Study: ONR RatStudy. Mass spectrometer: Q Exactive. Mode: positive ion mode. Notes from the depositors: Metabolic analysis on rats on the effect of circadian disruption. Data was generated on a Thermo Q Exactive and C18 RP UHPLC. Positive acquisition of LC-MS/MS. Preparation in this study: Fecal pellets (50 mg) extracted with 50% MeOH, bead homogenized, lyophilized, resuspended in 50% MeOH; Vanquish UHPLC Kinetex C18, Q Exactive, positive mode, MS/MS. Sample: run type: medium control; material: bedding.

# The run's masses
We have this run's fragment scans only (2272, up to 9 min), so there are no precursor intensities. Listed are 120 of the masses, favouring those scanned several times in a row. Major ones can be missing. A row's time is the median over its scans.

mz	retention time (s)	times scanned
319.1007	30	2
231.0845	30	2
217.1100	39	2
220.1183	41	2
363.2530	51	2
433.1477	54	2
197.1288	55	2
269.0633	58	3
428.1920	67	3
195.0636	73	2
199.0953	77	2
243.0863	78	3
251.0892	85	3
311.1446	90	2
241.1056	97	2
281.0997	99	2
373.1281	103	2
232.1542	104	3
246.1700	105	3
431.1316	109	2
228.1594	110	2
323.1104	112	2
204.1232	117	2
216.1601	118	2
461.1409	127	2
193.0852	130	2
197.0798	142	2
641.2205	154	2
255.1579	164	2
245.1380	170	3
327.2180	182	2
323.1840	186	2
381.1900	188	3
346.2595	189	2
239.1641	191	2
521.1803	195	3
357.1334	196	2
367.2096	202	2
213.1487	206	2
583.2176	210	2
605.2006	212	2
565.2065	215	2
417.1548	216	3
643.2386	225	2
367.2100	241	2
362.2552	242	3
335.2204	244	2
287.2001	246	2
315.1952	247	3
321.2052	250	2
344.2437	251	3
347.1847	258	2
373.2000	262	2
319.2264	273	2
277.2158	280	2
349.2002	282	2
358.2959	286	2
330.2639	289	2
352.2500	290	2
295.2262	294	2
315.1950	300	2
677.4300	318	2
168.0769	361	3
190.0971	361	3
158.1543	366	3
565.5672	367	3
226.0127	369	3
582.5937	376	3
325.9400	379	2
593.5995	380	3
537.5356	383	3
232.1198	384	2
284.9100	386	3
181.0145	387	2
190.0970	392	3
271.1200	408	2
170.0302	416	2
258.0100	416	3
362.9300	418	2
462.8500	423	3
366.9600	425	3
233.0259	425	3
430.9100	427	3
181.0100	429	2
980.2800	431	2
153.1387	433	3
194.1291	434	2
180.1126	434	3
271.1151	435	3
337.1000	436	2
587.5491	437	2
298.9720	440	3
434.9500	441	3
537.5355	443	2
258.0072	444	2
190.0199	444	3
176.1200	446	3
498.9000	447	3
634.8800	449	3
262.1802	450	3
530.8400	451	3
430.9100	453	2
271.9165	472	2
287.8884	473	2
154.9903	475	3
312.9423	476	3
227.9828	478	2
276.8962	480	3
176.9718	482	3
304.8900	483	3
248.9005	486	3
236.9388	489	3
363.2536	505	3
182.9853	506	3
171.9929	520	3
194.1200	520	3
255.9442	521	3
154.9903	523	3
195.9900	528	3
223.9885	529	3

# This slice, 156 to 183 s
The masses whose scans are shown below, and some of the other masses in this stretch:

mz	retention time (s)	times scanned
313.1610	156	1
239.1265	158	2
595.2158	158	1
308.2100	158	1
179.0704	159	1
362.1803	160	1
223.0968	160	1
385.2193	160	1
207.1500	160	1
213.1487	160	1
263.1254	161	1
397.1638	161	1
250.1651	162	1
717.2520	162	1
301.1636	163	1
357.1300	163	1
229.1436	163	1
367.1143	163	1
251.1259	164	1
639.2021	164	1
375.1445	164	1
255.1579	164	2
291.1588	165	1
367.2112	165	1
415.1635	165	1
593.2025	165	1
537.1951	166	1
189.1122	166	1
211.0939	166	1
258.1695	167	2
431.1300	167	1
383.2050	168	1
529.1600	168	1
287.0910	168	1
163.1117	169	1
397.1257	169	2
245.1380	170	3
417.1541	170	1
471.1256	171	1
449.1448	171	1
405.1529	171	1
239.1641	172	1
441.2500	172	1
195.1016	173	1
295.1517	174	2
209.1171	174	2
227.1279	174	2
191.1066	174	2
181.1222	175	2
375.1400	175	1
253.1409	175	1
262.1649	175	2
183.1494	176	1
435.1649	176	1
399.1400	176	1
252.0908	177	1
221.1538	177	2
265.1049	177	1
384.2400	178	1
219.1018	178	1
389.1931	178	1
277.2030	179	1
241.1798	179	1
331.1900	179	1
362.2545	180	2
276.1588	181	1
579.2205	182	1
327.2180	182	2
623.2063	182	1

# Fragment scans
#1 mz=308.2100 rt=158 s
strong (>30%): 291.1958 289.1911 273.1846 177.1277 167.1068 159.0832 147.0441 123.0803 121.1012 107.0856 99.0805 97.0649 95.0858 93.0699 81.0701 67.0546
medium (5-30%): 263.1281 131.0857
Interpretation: By mass alone: 131.0857 C10H11+, 121.1012 C9H13+, 107.0856 C8H11+, 95.0858 C7H11+, 93.0699 C7H9+, 81.0701 C6H9+, 67.0546 C5H7+. No formula scored well. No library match.

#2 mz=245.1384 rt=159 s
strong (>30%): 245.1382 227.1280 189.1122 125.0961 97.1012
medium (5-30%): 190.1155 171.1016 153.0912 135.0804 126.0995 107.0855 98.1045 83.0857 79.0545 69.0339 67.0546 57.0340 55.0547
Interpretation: The ion is C12H21O5+.
Assigned peaks:
- 55.0547: C4H7+
- 57.0340: C3H5O+
- 67.0546: C5H7+
- 69.0339: C4H5O+
- 79.0545: C6H7+
- 83.0857: C6H11+
- 97.1012: C7H13+
- 107.0855: C8H11+
- 125.0961: C8H13O+
- 135.0804: C9H11O+
- 153.0912: C9H13O2+ (C3H8O3 lost)
- 171.1016: C9H15O3+ (C3H6O2 lost)
- 189.1122: C9H17O4+ (C3H4O lost)
- 227.1280: C12H19O4+ (H2O lost)
- 245.1382: C12H21O5+ precursor

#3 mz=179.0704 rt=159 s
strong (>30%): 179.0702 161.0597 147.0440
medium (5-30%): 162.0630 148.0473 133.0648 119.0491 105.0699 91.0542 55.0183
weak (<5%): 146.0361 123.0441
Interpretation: Neutral formula C10H10O3 ([M+H]+); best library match Coniferyl aldehyde, SMILES c1(C=CC=O)ccc(O)c(OC)c1.
Assigned peaks:
- 55.0183: C3H3O+
- 91.0542: C7H7+ benzyl/tropylium
- 105.0699: C8H9+ (C2H2O3 lost)
- 119.0491: C8H7O+ (C2H4O2 lost)
- 123.0441: C7H7O2+ (piece *c1ccc(O)c(OC)c1)
- 133.0648: C9H9O+ (CH2O2 lost)
- 147.0440: C9H7O2+ coumaroyl acylium
- 161.0597: C10H9O2+ (H2O lost)
- 179.0702: C10H11O3+ precursor

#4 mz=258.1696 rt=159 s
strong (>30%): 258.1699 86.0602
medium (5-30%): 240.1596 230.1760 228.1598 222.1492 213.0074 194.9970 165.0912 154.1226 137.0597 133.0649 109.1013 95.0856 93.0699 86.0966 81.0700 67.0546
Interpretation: The ion is C13H24NO4+.
Assigned peaks:
- 67.0546: C5H7+
- 81.0700: C6H9+
- 86.0602: C4H8NO+
- 86.0966: C5H12N+
- 93.0699: C7H9+
- 95.0856: C7H11+
- 109.1013: C8H13+
- 133.0649: C9H9O+
- 137.0597: C8H9O2+
- 154.1226: C9H16NO+
- 165.0912: C10H13O2+
- 222.1492: C13H20NO2+ (2 H2O lost)
- 228.1598: C12H22NO3+ (CH2O lost)
- 230.1760: C12H24NO3+ (CO lost)
- 240.1596: C13H22NO3+ (H2O lost)
- 258.1699: C13H24NO4+ precursor

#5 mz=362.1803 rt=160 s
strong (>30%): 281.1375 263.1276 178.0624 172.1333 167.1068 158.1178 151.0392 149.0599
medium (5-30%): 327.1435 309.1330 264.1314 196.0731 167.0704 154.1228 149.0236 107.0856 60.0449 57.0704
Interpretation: Best ion formula, uncertain: C16H28NO8+.
Assigned peaks:
- 57.0704: C4H9+
- 107.0856: C8H11+
- 149.0236: C8H5O3+
- 149.0599: C9H9O2+
- 151.0392: C8H7O3+
- 154.1228: C9H16NO+
- 158.1178: C8H16NO2+
- 167.0704: C9H11O3+
- 167.1068: C10H15O2+
- 172.1333: C9H18NO2+
- 178.0624: C10H10O3+•
- 196.0731: C10H12O4+•
- 263.1276: C15H19O4+
- 281.1375: C15H21O5+
- 309.1330: C16H21O6+ (2 H2O + NH3 lost)
- 327.1435: C16H23O7+ (H2O + NH3 lost)

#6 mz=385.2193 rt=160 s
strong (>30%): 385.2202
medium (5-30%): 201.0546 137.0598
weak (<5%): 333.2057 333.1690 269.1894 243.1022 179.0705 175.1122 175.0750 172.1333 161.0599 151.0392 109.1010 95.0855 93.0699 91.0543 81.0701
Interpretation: By mass alone: 109.1010 C8H13+, 95.0855 C7H11+, 93.0699 C7H9+, 91.0543 C7H7+, 81.0701 C6H9+. No formula scored well. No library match.

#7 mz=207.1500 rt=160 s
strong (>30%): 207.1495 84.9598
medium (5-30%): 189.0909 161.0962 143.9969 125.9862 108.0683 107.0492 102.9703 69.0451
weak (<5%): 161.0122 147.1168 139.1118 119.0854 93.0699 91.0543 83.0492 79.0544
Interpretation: By mass alone: 147.1168 C11H15+, 119.0854 C9H11+, 93.0699 C7H9+, 91.0543 C7H7+, 79.0544 C6H7+, 69.0451 C3H5N2+. No formula scored well. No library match.

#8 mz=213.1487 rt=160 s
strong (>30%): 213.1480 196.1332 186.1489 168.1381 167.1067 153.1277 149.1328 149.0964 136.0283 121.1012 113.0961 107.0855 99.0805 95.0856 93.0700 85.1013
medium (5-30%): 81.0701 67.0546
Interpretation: Likely formula C12H20O3 ([M+H]+, ion C12H21O3+).
Assigned peaks:
- 67.0546: C5H7+
- 81.0701: C6H9+
- 85.1013: C6H13+
- 93.0700: C7H9+
- 95.0856: C7H11+
- 99.0805: C6H11O+
- 107.0855: C8H11+
- 113.0961: C7H13O+
- 121.1012: C9H13+ (C3H8O3 lost)
- 149.0964: C10H13O+
- 149.1328: C11H17+ (CH2O2 + H2O lost)
- 153.1277: C10H17O+ (C2H4O2 lost)
- 167.1067: C10H15O2+ (C2H6O lost)
- 213.1480: C12H21O3+ precursor

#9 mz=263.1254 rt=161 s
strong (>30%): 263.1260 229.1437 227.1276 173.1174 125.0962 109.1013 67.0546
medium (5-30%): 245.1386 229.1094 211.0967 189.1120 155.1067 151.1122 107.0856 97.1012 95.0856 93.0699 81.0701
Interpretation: By mass alone: 151.1122 C10H15O+, 109.1013 C8H13+, 107.0856 C8H11+, 97.1012 C7H13+, 95.0856 C7H11+, 93.0699 C7H9+, 81.0701 C6H9+, 67.0546 C5H7+. No formula scored well. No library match.

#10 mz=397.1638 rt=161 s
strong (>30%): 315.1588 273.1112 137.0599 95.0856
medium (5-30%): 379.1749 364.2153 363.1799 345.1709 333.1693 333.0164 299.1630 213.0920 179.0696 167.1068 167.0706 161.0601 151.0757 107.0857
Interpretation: By mass alone: 107.0857 C8H11+, 95.0856 C7H11+. No formula scored well. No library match.

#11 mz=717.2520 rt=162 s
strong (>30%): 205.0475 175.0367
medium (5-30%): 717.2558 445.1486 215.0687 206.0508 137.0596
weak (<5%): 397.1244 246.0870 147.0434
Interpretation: Best ion formula, uncertain: C37H42NaO13+. This ion alone may not settle the call.
Assigned peaks:
- 137.0596: C8H9O2+
- 175.0367: C8H8NaO3+
- 205.0475: C9H10NaO4+
- 215.0687: C11H12NaO3+
- 397.1244: C20H22NaO7+
- 717.2558: C37H42NaO13+ precursor

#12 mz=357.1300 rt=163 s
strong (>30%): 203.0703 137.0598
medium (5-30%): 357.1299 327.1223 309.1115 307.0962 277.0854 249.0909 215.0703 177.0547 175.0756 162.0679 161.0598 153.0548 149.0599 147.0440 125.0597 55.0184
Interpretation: Likely formula C20H20O6 ([M+H]+, ion C20H21O6+).
Assigned peaks:
- 55.0184: C3H3O+
- 125.0597: C7H9O2+
- 137.0598: C8H9O2+
- 147.0440: C9H7O2+
- 149.0599: C9H9O2+
- 153.0548: C8H9O3+
- 161.0598: C10H9O2+
- 162.0679: C10H10O2+•
- 175.0756: C11H11O2+
- 177.0547: C10H9O3+
- 203.0703: C12H11O3+
- 215.0703: C13H11O3+
- 249.0909: C17H13O2+
- 277.0854: C18H13O3+
- 307.0962: C19H15O4+
- 309.1115: C19H17O4+ (CH4O2 lost)
- 327.1223: C19H19O5+ (CH2O lost)
- 357.1299: C20H21O6+ precursor
Structure candidates, most likely first:
- Balanophonin, COc1cc(C2Oc3c(OC)cc(C=CC=O)cc3C2CO)ccc1O as [M+H]+ (0.21)
- 6-hydroxypinoresinol, COc1cc(C2OCC3C2COC3(O)c2ccc(O)c(OC)c2)ccc1O as [M+H-H2O]+ (0.05)
- COc1cc(C2OCC3(OC3c3ccc(O)c(OC)c3)C2CO)ccc1O as [M+H-H2O]+ (0.04)
- none of these (0.70)

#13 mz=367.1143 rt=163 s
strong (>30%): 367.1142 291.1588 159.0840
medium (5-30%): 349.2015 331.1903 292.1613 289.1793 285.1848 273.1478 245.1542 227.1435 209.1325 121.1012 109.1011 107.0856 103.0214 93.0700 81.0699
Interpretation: By mass alone: 121.1012 C9H13+, 109.1011 C8H13+, 107.0856 C8H11+, 93.0700 C7H9+, 81.0699 C6H9+. No formula scored well. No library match.

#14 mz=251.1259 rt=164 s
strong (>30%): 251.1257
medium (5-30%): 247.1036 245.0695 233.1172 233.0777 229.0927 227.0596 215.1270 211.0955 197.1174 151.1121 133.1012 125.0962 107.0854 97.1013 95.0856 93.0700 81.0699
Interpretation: By mass alone: 133.1012 C10H13+, 107.0854 C8H11+, 97.1013 C7H13+, 95.0856 C7H11+, 93.0700 C7H9+, 81.0699 C6H9+. No formula scored well. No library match.

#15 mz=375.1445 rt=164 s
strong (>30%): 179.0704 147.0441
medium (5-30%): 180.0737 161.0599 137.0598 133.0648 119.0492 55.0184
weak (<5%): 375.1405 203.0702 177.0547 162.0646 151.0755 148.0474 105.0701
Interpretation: Likely formula C20H22O7 ([M+H]+, ion C20H23O7+).
Assigned peaks:
- 55.0184: C3H3O+
- 119.0492: C8H7O+
- 133.0648: C9H9O+
- 137.0598: C8H9O2+
- 147.0441: C9H7O2+
- 161.0599: C10H9O2+
- 179.0704: C10H11O3+
- 203.0702: C12H11O3+
- 375.1405: C20H23O7+ precursor

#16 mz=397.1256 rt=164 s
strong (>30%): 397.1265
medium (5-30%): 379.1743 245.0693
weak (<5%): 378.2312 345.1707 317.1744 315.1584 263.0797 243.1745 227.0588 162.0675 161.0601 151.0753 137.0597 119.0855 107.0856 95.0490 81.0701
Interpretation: Best ion formula, uncertain: C20H22NaO7+.

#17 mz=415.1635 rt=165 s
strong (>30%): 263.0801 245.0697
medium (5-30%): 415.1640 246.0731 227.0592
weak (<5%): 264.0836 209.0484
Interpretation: Formula candidates: C16H33O8P2+, score 0.08. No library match.

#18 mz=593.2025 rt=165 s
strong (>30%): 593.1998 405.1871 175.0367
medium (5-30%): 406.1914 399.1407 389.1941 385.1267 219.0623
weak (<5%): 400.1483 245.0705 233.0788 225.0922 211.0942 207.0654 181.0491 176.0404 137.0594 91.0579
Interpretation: Best ion formula, uncertain: C30H34NaO11+. A better scan would help confirm this.
Assigned peaks:
- 137.0594: C8H9O2+
- 175.0367: C8H8NaO3+
- 181.0491: C9H9O4+
- 207.0654: C11H11O4+
- 219.0623: C10H12NaO4+
- 233.0788: C11H14NaO4+
- 399.1407: C20H24NaO7+
- 593.1998: C30H34NaO11+ precursor

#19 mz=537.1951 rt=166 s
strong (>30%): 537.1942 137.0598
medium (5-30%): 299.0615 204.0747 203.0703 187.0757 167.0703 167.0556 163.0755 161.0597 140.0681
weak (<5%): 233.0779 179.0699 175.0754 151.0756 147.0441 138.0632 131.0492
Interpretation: Best ion formula, uncertain: C26H33O12+.
Assigned peaks:
- 131.0492: C9H7O+
- 137.0598: C8H9O2+
- 147.0441: C9H7O2+
- 151.0756: C9H11O2+
- 161.0597: C10H9O2+
- 163.0755: C10H11O2+
- 167.0556: C5H11O6+
- 167.0703: C9H11O3+
- 175.0754: C11H11O2+
- 179.0699: C10H11O3+
- 187.0757: C12H11O2+
- 203.0703: C12H11O3+
- 299.0615: C9H15O11+
- 537.1942: C26H33O12+ precursor

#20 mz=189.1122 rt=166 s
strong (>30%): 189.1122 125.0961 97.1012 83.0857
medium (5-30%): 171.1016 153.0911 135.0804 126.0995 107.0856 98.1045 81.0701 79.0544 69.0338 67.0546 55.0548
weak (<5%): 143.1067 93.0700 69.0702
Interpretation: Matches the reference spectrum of Azelaic acid. Formula C9H16O4, ion [M+H]+, structure O=C(O)CCCCCCCC(=O)O. Shorthand FA 9:1;O2. Class: Lipids and lipid-like molecules / Fatty Acyls.
Assigned peaks:
- 55.0548: C4H7+
- 67.0546: C5H7+
- 69.0338: C4H5O+
- 69.0702: C5H9+
- 79.0544: C6H7+
- 81.0701: C6H9+
- 83.0857: C6H11+
- 93.0700: C7H9+
- 97.1012: C7H13+ (C2H4O4 lost)
- 107.0856: C8H11+
- 125.0961: C8H13O+ (CH2O2 + H2O lost)
- 135.0804: C9H11O+ (3 H2O lost)
- 143.1067: C8H15O2+ (CH2O2 lost)
- 153.0911: C9H13O2+ (2 H2O lost)
- 171.1016: C9H15O3+ (H2O lost)
- 189.1122: C9H17O4+ precursor

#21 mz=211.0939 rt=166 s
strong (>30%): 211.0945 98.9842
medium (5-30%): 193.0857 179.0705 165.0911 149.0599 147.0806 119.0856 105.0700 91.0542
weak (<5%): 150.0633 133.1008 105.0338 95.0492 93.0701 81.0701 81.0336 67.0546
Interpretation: Comes out with scan 20, and the two masses fit one molecule, C9H16O4, as [M+H]+ there and [M+Na]+ here. That would make the ion C9H16NaO4+.
Assigned peaks:
- 81.0336: C5H5O+
- 81.0701: C6H9+
- 91.0542: C7H7+
- 105.0700: C8H9+
- 119.0856: C9H11+
- 211.0945: C9H16NaO4+ precursor

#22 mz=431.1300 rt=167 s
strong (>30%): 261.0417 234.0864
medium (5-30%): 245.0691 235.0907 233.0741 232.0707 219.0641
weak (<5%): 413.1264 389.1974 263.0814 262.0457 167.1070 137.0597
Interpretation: Best ion formula, uncertain: C20H24NaO9+. A better scan would help confirm this.
Assigned peaks:
- 234.0864: C11H15NaO4+•

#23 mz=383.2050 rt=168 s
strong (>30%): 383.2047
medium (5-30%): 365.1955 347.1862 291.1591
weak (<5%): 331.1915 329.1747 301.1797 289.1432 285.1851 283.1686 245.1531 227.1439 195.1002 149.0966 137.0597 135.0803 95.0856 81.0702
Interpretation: Best ion formula, uncertain: C20H31O7+.
Assigned peaks:
- 81.0702: C6H9+
- 95.0856: C7H11+
- 135.0803: C9H11O+
- 137.0597: C8H9O2+
- 149.0966: C10H13O+
- 245.1531: C16H21O2+
- 283.1686: C19H23O2+
- 285.1851: C19H25O2+
- 289.1432: C17H21O4+
- 291.1591: C17H23O4+ (C3H8O3 lost)
- 301.1797: C19H25O3+
- 329.1747: C20H25O4+ (3 H2O lost)
- 347.1862: C20H27O5+ (2 H2O lost)
- 365.1955: C20H29O6+ (H2O lost)
- 383.2047: C20H31O7+ precursor

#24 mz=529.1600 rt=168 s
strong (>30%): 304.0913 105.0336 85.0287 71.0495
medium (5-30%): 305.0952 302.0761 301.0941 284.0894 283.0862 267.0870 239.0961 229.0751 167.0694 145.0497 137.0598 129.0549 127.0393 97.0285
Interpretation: By mass alone: 85.0287 C4H5O2+, 71.0495 C4H7O+. No formula scored well. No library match.

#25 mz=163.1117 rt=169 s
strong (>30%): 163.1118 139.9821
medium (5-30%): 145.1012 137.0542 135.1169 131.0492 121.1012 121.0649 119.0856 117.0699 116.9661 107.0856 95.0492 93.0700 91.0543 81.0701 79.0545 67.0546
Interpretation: The ion is C11H15O+.
Assigned peaks:
- 67.0546: C5H7+ (C6H8O lost)
- 79.0545: C6H7+ (C5H8O lost)
- 81.0701: C6H9+ (C5H6O lost)
- 91.0543: C7H7+ (C4H8O lost)
- 93.0700: C7H9+ (C4H6O lost)
- 95.0492: C6H7O+ (C5H8 lost)
- 107.0856: C8H11+ (C3H4O lost)
- 117.0699: C9H9+ (C2H6O lost)
- 119.0856: C9H11+ (C2H4O lost)
- 121.0649: C8H9O+ (C3H6 lost)
- 121.1012: C9H13+ (C2H2O lost)
- 135.1169: C10H15+ (CO lost)
- 145.1012: C11H13+ (H2O lost)
- 163.1118: C11H15O+ precursor

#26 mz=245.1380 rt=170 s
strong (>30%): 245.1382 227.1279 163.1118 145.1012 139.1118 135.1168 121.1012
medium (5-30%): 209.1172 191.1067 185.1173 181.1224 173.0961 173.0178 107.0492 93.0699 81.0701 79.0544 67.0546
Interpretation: The ion is C12H21O5+. Possibly formed in the source.
Assigned peaks:
- 67.0546: C5H7+
- 79.0544: C6H7+
- 81.0701: C6H9+
- 93.0699: C7H9+
- 107.0492: C7H7O+
- 121.1012: C9H13+
- 135.1168: C10H15+
- 139.1118: C9H15O+
- 145.1012: C11H13+
- 163.1118: C11H15O+
- 173.0961: C12H13O+
- 181.1224: C11H17O2+ (CH2O2 + H2O lost)
- 185.1173: C10H17O3+ (C2H4O2 lost)
- 191.1067: C12H15O2+ (3 H2O lost)
- 209.1172: C12H17O3+ (2 H2O lost)
- 227.1279: C12H19O4+ (H2O lost)
- 245.1382: C12H21O5+ precursor

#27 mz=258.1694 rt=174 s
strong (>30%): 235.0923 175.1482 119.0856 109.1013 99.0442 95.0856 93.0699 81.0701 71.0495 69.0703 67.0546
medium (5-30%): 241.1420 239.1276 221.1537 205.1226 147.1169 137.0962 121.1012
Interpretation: Likely formula C13H20O4 ([M+NH4]+, ion C13H24NO4+).
Assigned peaks:
- 67.0546: C5H7+
- 69.0703: C5H9+
- 71.0495: C4H7O+
- 81.0701: C6H9+
- 93.0699: C7H9+
- 95.0856: C7H11+
- 99.0442: C5H7O2+
- 109.1013: C8H13+
- 119.0856: C9H11+
- 121.1012: C9H13+
- 137.0962: C9H13O+
- 147.1169: C11H15+
- 205.1226: C13H17O2+ (2 H2O + NH3 lost)
- 241.1420: C13H21O4+ (NH3 lost)

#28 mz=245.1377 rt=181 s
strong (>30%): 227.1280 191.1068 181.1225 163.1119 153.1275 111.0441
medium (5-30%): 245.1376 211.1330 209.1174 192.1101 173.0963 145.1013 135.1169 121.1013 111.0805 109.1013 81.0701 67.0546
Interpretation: Likely formula C12H20O5 ([M+H]+, ion C12H21O5+).
Assigned peaks:
- 67.0546: C5H7+
- 81.0701: C6H9+
- 109.1013: C8H13+
- 111.0441: C6H7O2+
- 111.0805: C7H11O+
- 121.1013: C9H13+
- 135.1169: C10H15+
- 145.1013: C11H13+
- 153.1275: C10H17O+ (C2H4O4 lost)
- 163.1119: C11H15O+
- 173.0963: C12H13O+
- 181.1225: C11H17O2+ (CH2O2 + H2O lost)
- 191.1068: C12H15O2+ (3 H2O lost)
- 209.1174: C12H17O3+ (2 H2O lost)
- 227.1280: C12H19O4+ (H2O lost)
- 245.1376: C12H21O5+ precursor
Structure candidates for C12H20O5 [M+H]+, most likely first:
- 4-Oxododecanedioic acid, O=C(O)CCCCCCCC(=O)CCC(=O)O (0.18)
- none of these (0.82)

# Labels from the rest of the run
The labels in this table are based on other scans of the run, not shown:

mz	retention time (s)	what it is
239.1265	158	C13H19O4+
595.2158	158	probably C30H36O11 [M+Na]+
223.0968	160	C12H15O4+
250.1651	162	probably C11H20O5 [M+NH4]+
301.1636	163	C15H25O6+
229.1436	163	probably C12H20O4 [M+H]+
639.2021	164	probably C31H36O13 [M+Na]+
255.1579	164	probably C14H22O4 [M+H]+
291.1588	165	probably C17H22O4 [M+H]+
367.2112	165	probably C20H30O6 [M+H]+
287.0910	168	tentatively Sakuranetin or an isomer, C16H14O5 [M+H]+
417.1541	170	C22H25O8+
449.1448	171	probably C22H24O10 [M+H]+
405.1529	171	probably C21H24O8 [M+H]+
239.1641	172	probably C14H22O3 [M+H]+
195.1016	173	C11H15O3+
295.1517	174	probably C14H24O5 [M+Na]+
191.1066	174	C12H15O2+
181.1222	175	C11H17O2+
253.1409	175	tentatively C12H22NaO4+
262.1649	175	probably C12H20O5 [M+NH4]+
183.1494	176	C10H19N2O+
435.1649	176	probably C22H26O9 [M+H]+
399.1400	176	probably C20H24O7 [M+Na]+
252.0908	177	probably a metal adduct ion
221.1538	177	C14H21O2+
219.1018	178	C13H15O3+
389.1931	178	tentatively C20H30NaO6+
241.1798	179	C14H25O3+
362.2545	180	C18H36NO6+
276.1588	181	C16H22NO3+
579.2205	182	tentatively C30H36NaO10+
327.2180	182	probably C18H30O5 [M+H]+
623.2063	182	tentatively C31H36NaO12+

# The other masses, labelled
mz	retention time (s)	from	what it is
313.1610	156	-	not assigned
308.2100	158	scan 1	not assigned
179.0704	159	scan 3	putatively Coniferyl aldehyde, C10H10O3 [M+H]+
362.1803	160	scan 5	tentatively C16H28NO8+
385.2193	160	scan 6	not assigned
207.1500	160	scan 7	not assigned
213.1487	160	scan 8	probably C12H20O3 [M+H]+
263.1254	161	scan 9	not assigned
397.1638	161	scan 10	not assigned
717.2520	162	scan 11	tentatively C37H42NaO13+
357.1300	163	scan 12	probably C20H20O6 [M+H]+
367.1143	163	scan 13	not assigned
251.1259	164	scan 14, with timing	probably [M+Na]+ of the molecule that gives 229.1436 (C12H20O4)
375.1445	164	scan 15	probably C20H22O7 [M+H]+
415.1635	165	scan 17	not assigned
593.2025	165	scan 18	tentatively C30H34NaO11+
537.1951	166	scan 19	tentatively C26H33O12+
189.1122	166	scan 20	putatively Azelaic acid, C9H16O4 [M+H]+
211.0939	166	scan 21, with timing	probably [M+Na]+ of the molecule that gives 189.1122 (putatively Azelaic acid)
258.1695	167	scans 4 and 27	probably C13H20O4 [M+NH4]+
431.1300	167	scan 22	tentatively C20H24NaO9+
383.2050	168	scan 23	tentatively C20H31O7+
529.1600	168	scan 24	not assigned
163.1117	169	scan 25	C11H15O+
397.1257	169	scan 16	tentatively C20H22NaO7+
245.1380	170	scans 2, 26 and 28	probably C12H20O5 [M+H]+
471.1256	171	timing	probably [M+Na]+ of the molecule that gives 449.1448 (C22H24O10)
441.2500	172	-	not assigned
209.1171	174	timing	probably [M+H-2H2O]+ of the molecule that gives 262.1649 (C12H20O5)
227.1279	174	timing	probably [M+H-H2O]+ of the molecule that gives 262.1649 (C12H20O5)
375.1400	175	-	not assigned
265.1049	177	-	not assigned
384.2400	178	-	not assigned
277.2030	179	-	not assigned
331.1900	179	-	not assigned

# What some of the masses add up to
- At 163 s, 2 masses probably come from one molecule, C12H20O4: 229.1436 [M+H]+ and 251.1259 [M+Na]+.
- At 166 s, 2 masses probably come from one molecule, putatively Azelaic acid (C9H16O4): 189.1122 [M+H]+ and 211.0939 [M+Na]+.
- At 171 s, 2 masses probably come from one molecule, C22H24O10: 449.1448 [M+H]+ and 471.1256 [M+Na]+.
- At 175 s, 3 masses probably come from one molecule, C12H20O5: 262.1649 [M+NH4]+, 227.1279 [M+H-H2O]+ and 209.1171 [M+H-2H2O]+.